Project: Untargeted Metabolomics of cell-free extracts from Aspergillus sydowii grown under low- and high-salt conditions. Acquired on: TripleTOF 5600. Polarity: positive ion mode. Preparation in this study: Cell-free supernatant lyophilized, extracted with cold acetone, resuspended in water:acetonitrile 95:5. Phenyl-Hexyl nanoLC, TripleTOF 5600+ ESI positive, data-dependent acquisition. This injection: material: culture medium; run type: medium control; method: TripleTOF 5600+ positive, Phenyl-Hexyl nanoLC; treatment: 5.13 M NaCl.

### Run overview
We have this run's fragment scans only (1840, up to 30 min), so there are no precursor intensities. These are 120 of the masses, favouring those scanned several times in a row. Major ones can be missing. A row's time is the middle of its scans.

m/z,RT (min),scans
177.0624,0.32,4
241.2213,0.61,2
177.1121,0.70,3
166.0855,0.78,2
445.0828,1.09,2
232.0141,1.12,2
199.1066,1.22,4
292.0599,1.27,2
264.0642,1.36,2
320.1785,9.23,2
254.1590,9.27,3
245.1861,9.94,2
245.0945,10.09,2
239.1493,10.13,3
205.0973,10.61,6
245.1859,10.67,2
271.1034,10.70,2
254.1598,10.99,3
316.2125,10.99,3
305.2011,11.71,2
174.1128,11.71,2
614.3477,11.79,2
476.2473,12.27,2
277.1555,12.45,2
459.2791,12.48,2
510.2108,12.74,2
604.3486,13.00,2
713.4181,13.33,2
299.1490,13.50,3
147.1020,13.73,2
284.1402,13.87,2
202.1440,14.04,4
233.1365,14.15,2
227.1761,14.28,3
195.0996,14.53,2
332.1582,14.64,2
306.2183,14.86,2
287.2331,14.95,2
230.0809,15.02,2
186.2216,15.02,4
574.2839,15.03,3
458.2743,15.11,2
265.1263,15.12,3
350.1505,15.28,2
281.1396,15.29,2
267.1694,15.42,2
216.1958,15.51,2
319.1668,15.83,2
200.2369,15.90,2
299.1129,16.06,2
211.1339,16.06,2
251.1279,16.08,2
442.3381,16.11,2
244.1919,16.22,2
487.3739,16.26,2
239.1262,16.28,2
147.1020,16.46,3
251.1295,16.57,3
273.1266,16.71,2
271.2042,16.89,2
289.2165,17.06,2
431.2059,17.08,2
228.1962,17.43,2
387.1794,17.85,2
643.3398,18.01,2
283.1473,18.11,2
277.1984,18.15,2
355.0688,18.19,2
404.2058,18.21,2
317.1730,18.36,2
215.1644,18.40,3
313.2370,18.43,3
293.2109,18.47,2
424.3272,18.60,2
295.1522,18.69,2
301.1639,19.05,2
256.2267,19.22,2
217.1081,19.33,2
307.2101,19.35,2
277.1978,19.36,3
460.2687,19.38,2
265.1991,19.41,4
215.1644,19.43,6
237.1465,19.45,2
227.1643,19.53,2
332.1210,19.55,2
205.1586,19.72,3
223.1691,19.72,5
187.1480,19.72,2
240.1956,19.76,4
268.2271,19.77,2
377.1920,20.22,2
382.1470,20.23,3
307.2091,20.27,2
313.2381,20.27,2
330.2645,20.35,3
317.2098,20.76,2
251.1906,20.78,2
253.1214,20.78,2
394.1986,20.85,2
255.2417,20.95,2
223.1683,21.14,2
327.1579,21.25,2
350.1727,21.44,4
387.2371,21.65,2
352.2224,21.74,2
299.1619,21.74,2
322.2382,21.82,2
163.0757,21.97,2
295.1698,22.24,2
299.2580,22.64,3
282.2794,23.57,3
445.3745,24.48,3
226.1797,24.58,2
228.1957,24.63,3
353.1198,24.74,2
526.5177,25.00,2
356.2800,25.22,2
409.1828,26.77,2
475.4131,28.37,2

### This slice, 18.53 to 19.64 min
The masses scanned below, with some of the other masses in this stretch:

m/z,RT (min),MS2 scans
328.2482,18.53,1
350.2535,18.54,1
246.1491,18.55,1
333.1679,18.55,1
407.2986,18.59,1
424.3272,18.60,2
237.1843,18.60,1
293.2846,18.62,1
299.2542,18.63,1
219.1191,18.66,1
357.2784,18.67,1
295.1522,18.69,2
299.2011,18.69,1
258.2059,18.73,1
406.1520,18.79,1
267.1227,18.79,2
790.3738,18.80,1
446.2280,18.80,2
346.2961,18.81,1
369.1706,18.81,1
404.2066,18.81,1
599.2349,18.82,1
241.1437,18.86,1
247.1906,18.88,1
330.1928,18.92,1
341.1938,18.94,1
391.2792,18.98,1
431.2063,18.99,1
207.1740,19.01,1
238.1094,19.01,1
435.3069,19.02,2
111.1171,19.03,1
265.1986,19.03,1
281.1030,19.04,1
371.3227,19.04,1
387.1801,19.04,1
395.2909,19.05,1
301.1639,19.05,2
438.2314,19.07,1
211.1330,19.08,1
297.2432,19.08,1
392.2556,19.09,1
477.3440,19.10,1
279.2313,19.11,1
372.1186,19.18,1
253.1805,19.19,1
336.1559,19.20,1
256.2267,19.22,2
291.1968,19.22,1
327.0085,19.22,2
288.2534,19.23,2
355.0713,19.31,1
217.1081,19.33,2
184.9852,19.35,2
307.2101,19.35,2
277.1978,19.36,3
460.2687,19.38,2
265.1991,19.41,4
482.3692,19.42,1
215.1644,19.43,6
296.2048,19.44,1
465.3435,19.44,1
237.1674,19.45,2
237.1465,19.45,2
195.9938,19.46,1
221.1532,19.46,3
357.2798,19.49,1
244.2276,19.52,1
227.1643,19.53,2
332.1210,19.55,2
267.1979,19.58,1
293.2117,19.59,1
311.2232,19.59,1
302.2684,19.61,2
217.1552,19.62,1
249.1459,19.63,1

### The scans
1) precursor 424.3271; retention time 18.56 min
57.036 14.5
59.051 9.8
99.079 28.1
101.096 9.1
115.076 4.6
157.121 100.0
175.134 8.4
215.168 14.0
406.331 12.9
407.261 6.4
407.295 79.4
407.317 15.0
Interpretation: C21H46NO7+; most likely C21H42O7 as [M+NH4]+. No structure assigned. A better scan would help confirm this.
Peak assignments: 175.134: C9H19O3+; 157.121: C9H17O2+; 115.076: C6H11O2+; 101.096: C6H13O+; 99.079: C6H11O+
Ranked candidates for C21H42O7 [M+NH4]+: C=CCOCC(C)OCC(C)OCC(C)OCC(C)OCC(C)OCC(C)O: 39%; 1,5,9,13,17,21,25-heptaoxacyclooctacosane, C1COCCCOCCCOCCCOCCCOCCCOCCCOC1: 3%; none of these: 58%

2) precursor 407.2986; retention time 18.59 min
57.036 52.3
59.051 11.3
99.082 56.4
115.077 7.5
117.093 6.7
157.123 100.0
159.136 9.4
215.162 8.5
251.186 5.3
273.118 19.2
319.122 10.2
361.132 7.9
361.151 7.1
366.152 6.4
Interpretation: Appears at about the same time as scan 1, and together they fit one molecule, C21H42O7, as [M+NH4]+ there and [M+H]+ here. That would make the ion C21H43O7+.
Peak assignments: 251.186: C12H27O5+; 157.123: C9H17O2+; 115.077: C6H11O2+; 99.082: C6H11O+

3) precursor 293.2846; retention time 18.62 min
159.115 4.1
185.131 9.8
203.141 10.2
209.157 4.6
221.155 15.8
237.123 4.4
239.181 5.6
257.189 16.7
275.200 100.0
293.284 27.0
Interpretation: Ion formula probably C20H37O+. A better scan would help confirm this. Some main peaks are unassigned, so the spectrum may be mixed.

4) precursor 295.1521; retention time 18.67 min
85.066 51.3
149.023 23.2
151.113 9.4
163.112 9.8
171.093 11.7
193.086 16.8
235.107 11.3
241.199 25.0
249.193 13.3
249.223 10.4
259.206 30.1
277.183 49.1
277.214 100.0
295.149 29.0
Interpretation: Small ions: 151.113 C10H15O+, 85.066 C5H9O+.

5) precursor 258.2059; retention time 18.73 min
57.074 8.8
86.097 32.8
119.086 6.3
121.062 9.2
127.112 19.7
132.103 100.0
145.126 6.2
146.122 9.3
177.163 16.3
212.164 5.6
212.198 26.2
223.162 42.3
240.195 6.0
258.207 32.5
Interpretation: C14H28NO3+; most likely C14H27NO3 as [M+H]+. No structure assigned.
Peak assignments: 258.207: precursor; 240.195: C14H26NO2+; 212.164: C12H22NO2+; 177.163: C13H21+; 132.103: C6H14NO2+; 127.112: C8H15O+; 119.086: C9H11+; 86.097: C5H12N+
Ranked candidates for C14H27NO3 [M+H]+: Leu-C8:0, CCCCCCCC(=O)NC(CC(C)C)C(=O)O: 8%; 3-methyl-2-(octanoylamino)pentanoic acid, CCCCCCCC(=O)NC(C(=O)O)C(C)CC (in silico): 4%; none of these: 88%

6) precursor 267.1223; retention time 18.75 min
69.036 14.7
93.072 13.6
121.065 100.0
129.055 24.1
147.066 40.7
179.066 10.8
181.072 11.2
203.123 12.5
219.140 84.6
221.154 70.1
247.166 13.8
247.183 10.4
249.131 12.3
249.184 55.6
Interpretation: Ion formula probably C14H19O5+. A better scan would help confirm this.

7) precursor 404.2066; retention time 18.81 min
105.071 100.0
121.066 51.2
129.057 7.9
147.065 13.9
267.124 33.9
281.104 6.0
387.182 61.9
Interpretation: C22H30NO6+; most likely C22H26O6 as [M+NH4]+. No structure assigned.
Peak assignments: 387.182: C22H27O6+; 281.104: C14H17O6+; 267.124: C14H19O5+; 147.065: C6H11O4+; 121.066: C8H9O+; 105.071: C8H9+
Ranked candidates for C22H26O6 [M+NH4]+: Cc1ccc(C2OC3COC(c4ccc(C)cc4)OC3C(C(O)CO)O2)cc1: 47%; Cc1cccc(C2OC3COC(c4cccc(C)c4)OC3C(C(O)CO)O2)c1: 6%; Cc1ccccc1C1OC2COC(c3ccccc3C)OC2C(C(O)CO)O1: 5%; Cc1ccc(C2OCC(C3OC(c4ccc(C)cc4)OC3C(O)CO)O2)cc1: 4%; none of these: 38%

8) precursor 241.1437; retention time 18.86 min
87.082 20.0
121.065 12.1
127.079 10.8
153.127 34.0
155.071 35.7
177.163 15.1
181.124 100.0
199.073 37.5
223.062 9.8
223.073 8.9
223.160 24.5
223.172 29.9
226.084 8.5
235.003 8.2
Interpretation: Ion formula probably C13H21O4+.
Peak assignments: 181.124: C11H17O2+; 155.071: C8H11O3+; 153.127: C10H17O+; 121.065: C8H9O+

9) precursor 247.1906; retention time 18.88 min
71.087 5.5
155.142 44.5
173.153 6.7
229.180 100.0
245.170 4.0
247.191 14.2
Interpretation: A weak lead: MG 10:0, C13H26O4, [M+H]+.
Peak assignments: 247.191: precursor; 229.180: C13H25O3+; 173.153: C10H21O2+; 155.142: C10H19O+; 71.087: C5H11+

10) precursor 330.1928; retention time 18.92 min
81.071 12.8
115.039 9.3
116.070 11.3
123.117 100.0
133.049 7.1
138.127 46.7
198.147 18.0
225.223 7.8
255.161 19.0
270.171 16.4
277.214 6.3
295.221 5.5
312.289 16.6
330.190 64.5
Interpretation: C16H28NO6+; most likely C16H27NO6 as [M+H]+. No structure assigned.
Peak assignments: 330.190: precursor; 270.171: C14H24NO4+; 255.161: C14H23O4+; 198.147: C11H20NO2+; 138.127: C9H16N+; 133.049: C5H9O4+; 123.117: C9H15+; 116.070: C5H10NO2+; 115.039: C5H7O3+; 81.071: C6H9+

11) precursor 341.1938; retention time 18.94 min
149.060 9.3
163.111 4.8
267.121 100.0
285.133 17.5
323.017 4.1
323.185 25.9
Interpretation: C18H29O6+; most likely C18H28O6 as [M+H]+. No structure assigned. A better scan would help confirm this.
Peak assignments: 323.185: C18H27O5+; 285.133: C14H21O6+; 267.121: C14H19O5+; 163.111: C11H15O+; 149.060: C9H9O2+
Ranked candidates for C18H28O6 [M+H]+: CC(C)(C)c1cc(CCC(=O)OCC(CO)(CO)CO)ccc1O (in silico): 15%; none of these: 85%

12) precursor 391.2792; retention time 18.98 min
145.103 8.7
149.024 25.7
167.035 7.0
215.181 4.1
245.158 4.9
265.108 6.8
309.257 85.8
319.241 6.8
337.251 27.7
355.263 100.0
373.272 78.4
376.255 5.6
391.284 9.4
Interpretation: Tentative formulas, best first: C19H39N2O6+ 0.88. The first would be C19H38N2O6 as [M+H]+. If C19H39N2O6+: assigned ions: 373.272 C19H37N2O5+, 355.263 C19H35N2O4+, 337.251 C19H33N2O3+, 319.241 C19H31N2O2+, 309.257 C18H33N2O2+, 215.181 C16H23+, 167.035 C8H7O4+, 149.024 C8H5O3+, 145.103 C11H13+.

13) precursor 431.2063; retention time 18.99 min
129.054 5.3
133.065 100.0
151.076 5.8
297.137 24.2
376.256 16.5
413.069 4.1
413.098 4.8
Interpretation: C24H31O7+; most likely C24H30O7 as [M+H]+. No structure assigned.
Peak assignments: 297.137: C15H21O6+; 151.076: C9H11O2+; 133.065: C9H9O+; 129.054: C6H9O3+

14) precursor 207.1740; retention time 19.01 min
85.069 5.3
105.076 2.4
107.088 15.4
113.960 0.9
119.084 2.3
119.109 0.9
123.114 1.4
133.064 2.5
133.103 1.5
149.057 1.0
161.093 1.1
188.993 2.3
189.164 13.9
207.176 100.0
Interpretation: Ion formula probably C14H23O+. A better scan would help confirm this.

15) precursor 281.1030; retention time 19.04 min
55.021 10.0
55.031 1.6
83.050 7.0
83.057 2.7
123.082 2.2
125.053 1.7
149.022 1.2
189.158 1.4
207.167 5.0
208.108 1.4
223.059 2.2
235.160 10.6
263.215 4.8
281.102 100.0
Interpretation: Small ions: 123.082 C8H11O+, 55.031 C2H3N2+.

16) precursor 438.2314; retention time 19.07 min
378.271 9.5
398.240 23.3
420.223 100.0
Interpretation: Tentative formulas, best first: C19H36NO10+ 0.66; C23H36NO5S+ 0.30. The first would be C19H35NO10 as [M+H]+. Neutral losses: H2O to 420.223.

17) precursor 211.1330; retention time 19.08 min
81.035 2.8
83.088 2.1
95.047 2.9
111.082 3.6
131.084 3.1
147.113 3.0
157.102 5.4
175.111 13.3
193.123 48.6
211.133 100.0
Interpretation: C12H19O3+; most likely C12H18O3 as [M+H]+. No structure assigned.
Peak assignments: 211.133: precursor; 193.123: C12H17O2+; 175.111: C12H15O+; 157.102: C12H13+; 111.082: C7H11O+; 81.035: C5H5O+
Ranked candidates: Jasmonic acid, CCC=CCC1C(=O)CCC1CC(=O)O as [M+H]+: 14%; CC(C)(O)C=CC1=CC(O)C(C)(O)CC1O as [M+H-H2O]+: 3%; none of these: 83%

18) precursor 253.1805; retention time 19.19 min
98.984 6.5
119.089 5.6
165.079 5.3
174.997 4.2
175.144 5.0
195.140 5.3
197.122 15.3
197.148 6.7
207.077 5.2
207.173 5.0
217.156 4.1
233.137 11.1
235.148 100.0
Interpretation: Ion formula probably C15H25O3+. A better scan would help confirm this. Some main peaks are unassigned, so the spectrum may be mixed.

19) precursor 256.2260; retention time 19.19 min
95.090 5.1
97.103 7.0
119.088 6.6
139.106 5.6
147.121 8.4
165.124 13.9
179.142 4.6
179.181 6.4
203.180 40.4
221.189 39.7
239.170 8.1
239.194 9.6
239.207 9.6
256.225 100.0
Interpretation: Composition C15H30NO2+; not identified further.
Peak assignments: 256.225: precursor; 221.189: C15H25O+; 203.180: C15H23+; 179.181: C13H23+; 179.142: C12H19O+

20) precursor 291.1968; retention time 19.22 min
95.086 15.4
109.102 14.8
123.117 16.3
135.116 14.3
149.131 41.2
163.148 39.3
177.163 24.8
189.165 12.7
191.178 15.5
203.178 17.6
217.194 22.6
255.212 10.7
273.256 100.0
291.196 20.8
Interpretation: Composition C18H27O3+; not identified further.

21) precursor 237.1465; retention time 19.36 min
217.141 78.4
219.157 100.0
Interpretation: Ion formula probably C12H22NaO3+. Another ion of the same compound would help confirm this. Some main peaks are unassigned, so the spectrum may be mixed.

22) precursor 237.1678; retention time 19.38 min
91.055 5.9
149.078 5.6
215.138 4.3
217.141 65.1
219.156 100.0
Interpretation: Neutral losses: H2O to 219.156. Small ions: 91.055 C7H7+.

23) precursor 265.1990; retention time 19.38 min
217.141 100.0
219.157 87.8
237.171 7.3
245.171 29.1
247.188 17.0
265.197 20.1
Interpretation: Neutral losses: H2O to 247.188, C2H6O to 219.157.

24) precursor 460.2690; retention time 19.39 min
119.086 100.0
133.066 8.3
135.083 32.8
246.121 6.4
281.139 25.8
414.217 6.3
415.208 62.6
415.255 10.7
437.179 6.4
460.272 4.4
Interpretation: Ion formula probably C26H38NO6+. A better scan would help confirm this.
Peak assignments: 460.272: precursor; 281.139: C15H21O5+; 133.066: C9H9O+; 119.086: C9H11+

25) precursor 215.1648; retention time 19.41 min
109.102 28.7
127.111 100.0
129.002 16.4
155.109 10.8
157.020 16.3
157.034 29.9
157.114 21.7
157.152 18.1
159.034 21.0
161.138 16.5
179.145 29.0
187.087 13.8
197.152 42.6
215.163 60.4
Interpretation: C12H23O3+; most likely C12H22O3 as [M+H]+. No structure assigned.

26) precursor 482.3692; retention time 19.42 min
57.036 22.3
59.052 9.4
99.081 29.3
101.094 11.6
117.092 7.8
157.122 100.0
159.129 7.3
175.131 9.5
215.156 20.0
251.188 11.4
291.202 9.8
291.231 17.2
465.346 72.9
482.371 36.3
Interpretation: C24H52NO8+; most likely C24H48O8 as [M+NH4]+. No structure assigned.
Peak assignments: 482.371: precursor; 465.346: C24H49O8+; 157.122: C9H17O2+; 117.092: C6H13O2+; 99.081: C6H11O+
Ranked candidates for C24H48O8 [M+NH4]+: C=CCOCC(C)OCC(C)OCC(C)OCC(C)OCC(C)OCC(C)OCC(C)O (in silico): 17%; C=CCOC(C)COC(C)COC(C)COC(C)COC(C)COC(C)COC(C)CO (in silico): 3%; none of these: 80%

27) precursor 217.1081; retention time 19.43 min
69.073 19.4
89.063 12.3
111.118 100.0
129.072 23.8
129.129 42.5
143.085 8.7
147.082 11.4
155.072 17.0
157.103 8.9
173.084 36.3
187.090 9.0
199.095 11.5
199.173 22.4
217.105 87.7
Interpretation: Small ions: 111.118 C8H15+.

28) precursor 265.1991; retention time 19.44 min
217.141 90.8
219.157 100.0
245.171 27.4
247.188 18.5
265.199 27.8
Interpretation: Neutral losses: H2O to 247.188, C2H6O to 219.157.

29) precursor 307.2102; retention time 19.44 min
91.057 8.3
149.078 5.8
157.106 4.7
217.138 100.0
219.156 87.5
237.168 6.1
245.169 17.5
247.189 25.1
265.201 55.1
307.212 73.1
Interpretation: Neutral losses: C2H2O to 265.201, C2H4O2 to 247.189.

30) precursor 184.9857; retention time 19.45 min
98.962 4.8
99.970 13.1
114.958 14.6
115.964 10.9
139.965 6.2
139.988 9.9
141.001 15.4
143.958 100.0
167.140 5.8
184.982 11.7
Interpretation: Likely inorganic or metal-containing ion.

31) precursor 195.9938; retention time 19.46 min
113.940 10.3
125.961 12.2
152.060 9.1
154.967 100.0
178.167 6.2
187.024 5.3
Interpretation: Likely inorganic or metal-containing ion.

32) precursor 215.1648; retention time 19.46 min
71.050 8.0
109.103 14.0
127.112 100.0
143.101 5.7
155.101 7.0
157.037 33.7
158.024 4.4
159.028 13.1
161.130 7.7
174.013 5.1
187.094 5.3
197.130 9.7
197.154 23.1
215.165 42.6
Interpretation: Ion formula probably C12H23O3+. A better scan would help confirm this.
Peak assignments: 215.165: precursor; 197.154: C12H21O2+; 127.112: C8H15O+; 71.050: C4H7O+

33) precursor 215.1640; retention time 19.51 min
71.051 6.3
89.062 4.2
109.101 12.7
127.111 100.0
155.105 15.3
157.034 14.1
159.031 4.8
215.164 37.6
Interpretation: C12H23O3+; most likely C12H22O3 as [M+H]+. No structure assigned. A better scan would help confirm this.
Peak assignments: 215.164: precursor; 127.111: C8H15O+; 109.101: C8H13+

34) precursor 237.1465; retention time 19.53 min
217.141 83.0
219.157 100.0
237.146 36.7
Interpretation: Elutes with scan 25, and the two masses fit one molecule, C12H22O3, as [M+H]+ there and [M+Na]+ here. The ion is then C12H22NaO3+.

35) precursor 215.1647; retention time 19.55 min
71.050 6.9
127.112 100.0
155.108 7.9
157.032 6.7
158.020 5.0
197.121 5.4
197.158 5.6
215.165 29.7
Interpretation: C12H23O3+; most likely C12H22O3 as [M+H]+. No structure assigned. A better scan would help confirm this.
Peak assignments: 215.165: precursor; 155.108: C9H15O2+; 127.112: C8H15O+; 71.050: C4H7O+

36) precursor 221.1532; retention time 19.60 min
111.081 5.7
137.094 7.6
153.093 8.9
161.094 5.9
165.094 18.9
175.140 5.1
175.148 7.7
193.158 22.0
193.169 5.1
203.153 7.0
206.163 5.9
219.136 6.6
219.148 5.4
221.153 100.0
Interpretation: Ion formula probably C14H21O2+. A better scan would help confirm this.

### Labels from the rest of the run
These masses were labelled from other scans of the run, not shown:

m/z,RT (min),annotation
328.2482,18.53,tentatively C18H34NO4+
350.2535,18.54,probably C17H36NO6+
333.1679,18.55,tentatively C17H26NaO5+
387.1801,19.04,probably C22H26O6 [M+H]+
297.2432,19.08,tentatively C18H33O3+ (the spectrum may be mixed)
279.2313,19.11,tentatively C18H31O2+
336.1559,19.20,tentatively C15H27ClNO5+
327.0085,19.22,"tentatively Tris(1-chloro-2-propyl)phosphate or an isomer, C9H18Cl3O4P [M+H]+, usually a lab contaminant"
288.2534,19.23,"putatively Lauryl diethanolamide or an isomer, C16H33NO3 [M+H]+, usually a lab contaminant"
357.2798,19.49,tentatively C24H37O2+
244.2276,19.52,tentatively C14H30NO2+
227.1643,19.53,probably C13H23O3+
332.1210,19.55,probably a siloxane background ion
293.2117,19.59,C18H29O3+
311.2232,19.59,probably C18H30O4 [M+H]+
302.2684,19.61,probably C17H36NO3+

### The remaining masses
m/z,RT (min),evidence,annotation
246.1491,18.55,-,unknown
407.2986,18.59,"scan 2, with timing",probably [M+H]+ of the molecule that gives 424.3272 (C21H42O7)
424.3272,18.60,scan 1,probably C21H42O7 [M+NH4]+
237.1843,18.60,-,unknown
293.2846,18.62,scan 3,tentatively C20H37O+ (the spectrum may be mixed)
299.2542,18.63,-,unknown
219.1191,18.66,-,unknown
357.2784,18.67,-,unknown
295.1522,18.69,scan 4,unknown
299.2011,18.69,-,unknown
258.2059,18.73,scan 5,probably C14H27NO3 [M+H]+
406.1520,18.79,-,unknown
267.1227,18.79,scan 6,tentatively C14H19O5+
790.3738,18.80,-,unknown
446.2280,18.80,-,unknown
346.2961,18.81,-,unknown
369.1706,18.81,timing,probably [M+H-H2O]+ of the molecule that gives 404.2066 (C22H26O6)
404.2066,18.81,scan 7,probably C22H26O6 [M+NH4]+
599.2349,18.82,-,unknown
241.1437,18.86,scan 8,tentatively C13H21O4+
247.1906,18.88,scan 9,"tentatively MG 10:0, C13H26O4 [M+H]+"
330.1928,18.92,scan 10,probably C16H27NO6 [M+H]+
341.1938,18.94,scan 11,probably C18H28O6 [M+H]+
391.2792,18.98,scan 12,unknown
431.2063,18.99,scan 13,probably C24H30O7 [M+H]+
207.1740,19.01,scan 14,tentatively C14H23O+
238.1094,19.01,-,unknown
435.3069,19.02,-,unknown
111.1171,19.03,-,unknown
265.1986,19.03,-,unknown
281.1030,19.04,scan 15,unknown
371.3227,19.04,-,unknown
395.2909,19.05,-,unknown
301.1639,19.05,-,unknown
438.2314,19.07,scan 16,unknown
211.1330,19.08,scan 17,probably C12H18O3 [M+H]+
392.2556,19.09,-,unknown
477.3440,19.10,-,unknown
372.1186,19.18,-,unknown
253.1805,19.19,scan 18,tentatively C15H25O3+ (the spectrum may be mixed)
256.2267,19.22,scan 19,C15H30NO2+
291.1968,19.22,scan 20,probably C18H27O3+
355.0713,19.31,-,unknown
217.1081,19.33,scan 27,unknown
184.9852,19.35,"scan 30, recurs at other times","probably an inorganic or metal-containing ion (perhaps background, or a peak's tail)"
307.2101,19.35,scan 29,unknown
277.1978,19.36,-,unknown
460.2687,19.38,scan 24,tentatively C26H38NO6+
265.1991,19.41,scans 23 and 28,unknown
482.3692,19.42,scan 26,probably C24H48O8 [M+NH4]+
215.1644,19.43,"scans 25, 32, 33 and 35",probably C12H22O3 [M+H]+
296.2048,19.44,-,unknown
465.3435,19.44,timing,probably [M+H]+ of the molecule that gives 482.3692 (C24H48O8)
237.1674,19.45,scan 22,unknown
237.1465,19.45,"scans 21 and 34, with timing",probably [M+Na]+ of the molecule that gives 215.1644 (C12H22O3)
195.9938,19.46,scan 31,probably an inorganic or metal-containing ion
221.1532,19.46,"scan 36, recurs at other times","tentatively C14H21O2+ (perhaps background, or a peak's tail)"
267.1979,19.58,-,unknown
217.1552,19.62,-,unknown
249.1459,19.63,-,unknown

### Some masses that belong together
- At 18.60 min, 2 masses probably come from one molecule, C21H42O7: 424.3272 [M+NH4]+ and 407.2986 [M+H]+.
- At 18.81 min, 2 masses probably come from one molecule, C22H26O6: 404.2066 [M+NH4]+ and 369.1706 [M+H-H2O]+.
- At 19.42 min, 2 masses probably come from one molecule, C24H48O8: 482.3692 [M+NH4]+ and 465.3435 [M+H]+.
- At 19.43 min, 2 masses probably come from one molecule, C12H22O3: 215.1644 [M+H]+ and 237.1465 [M+Na]+.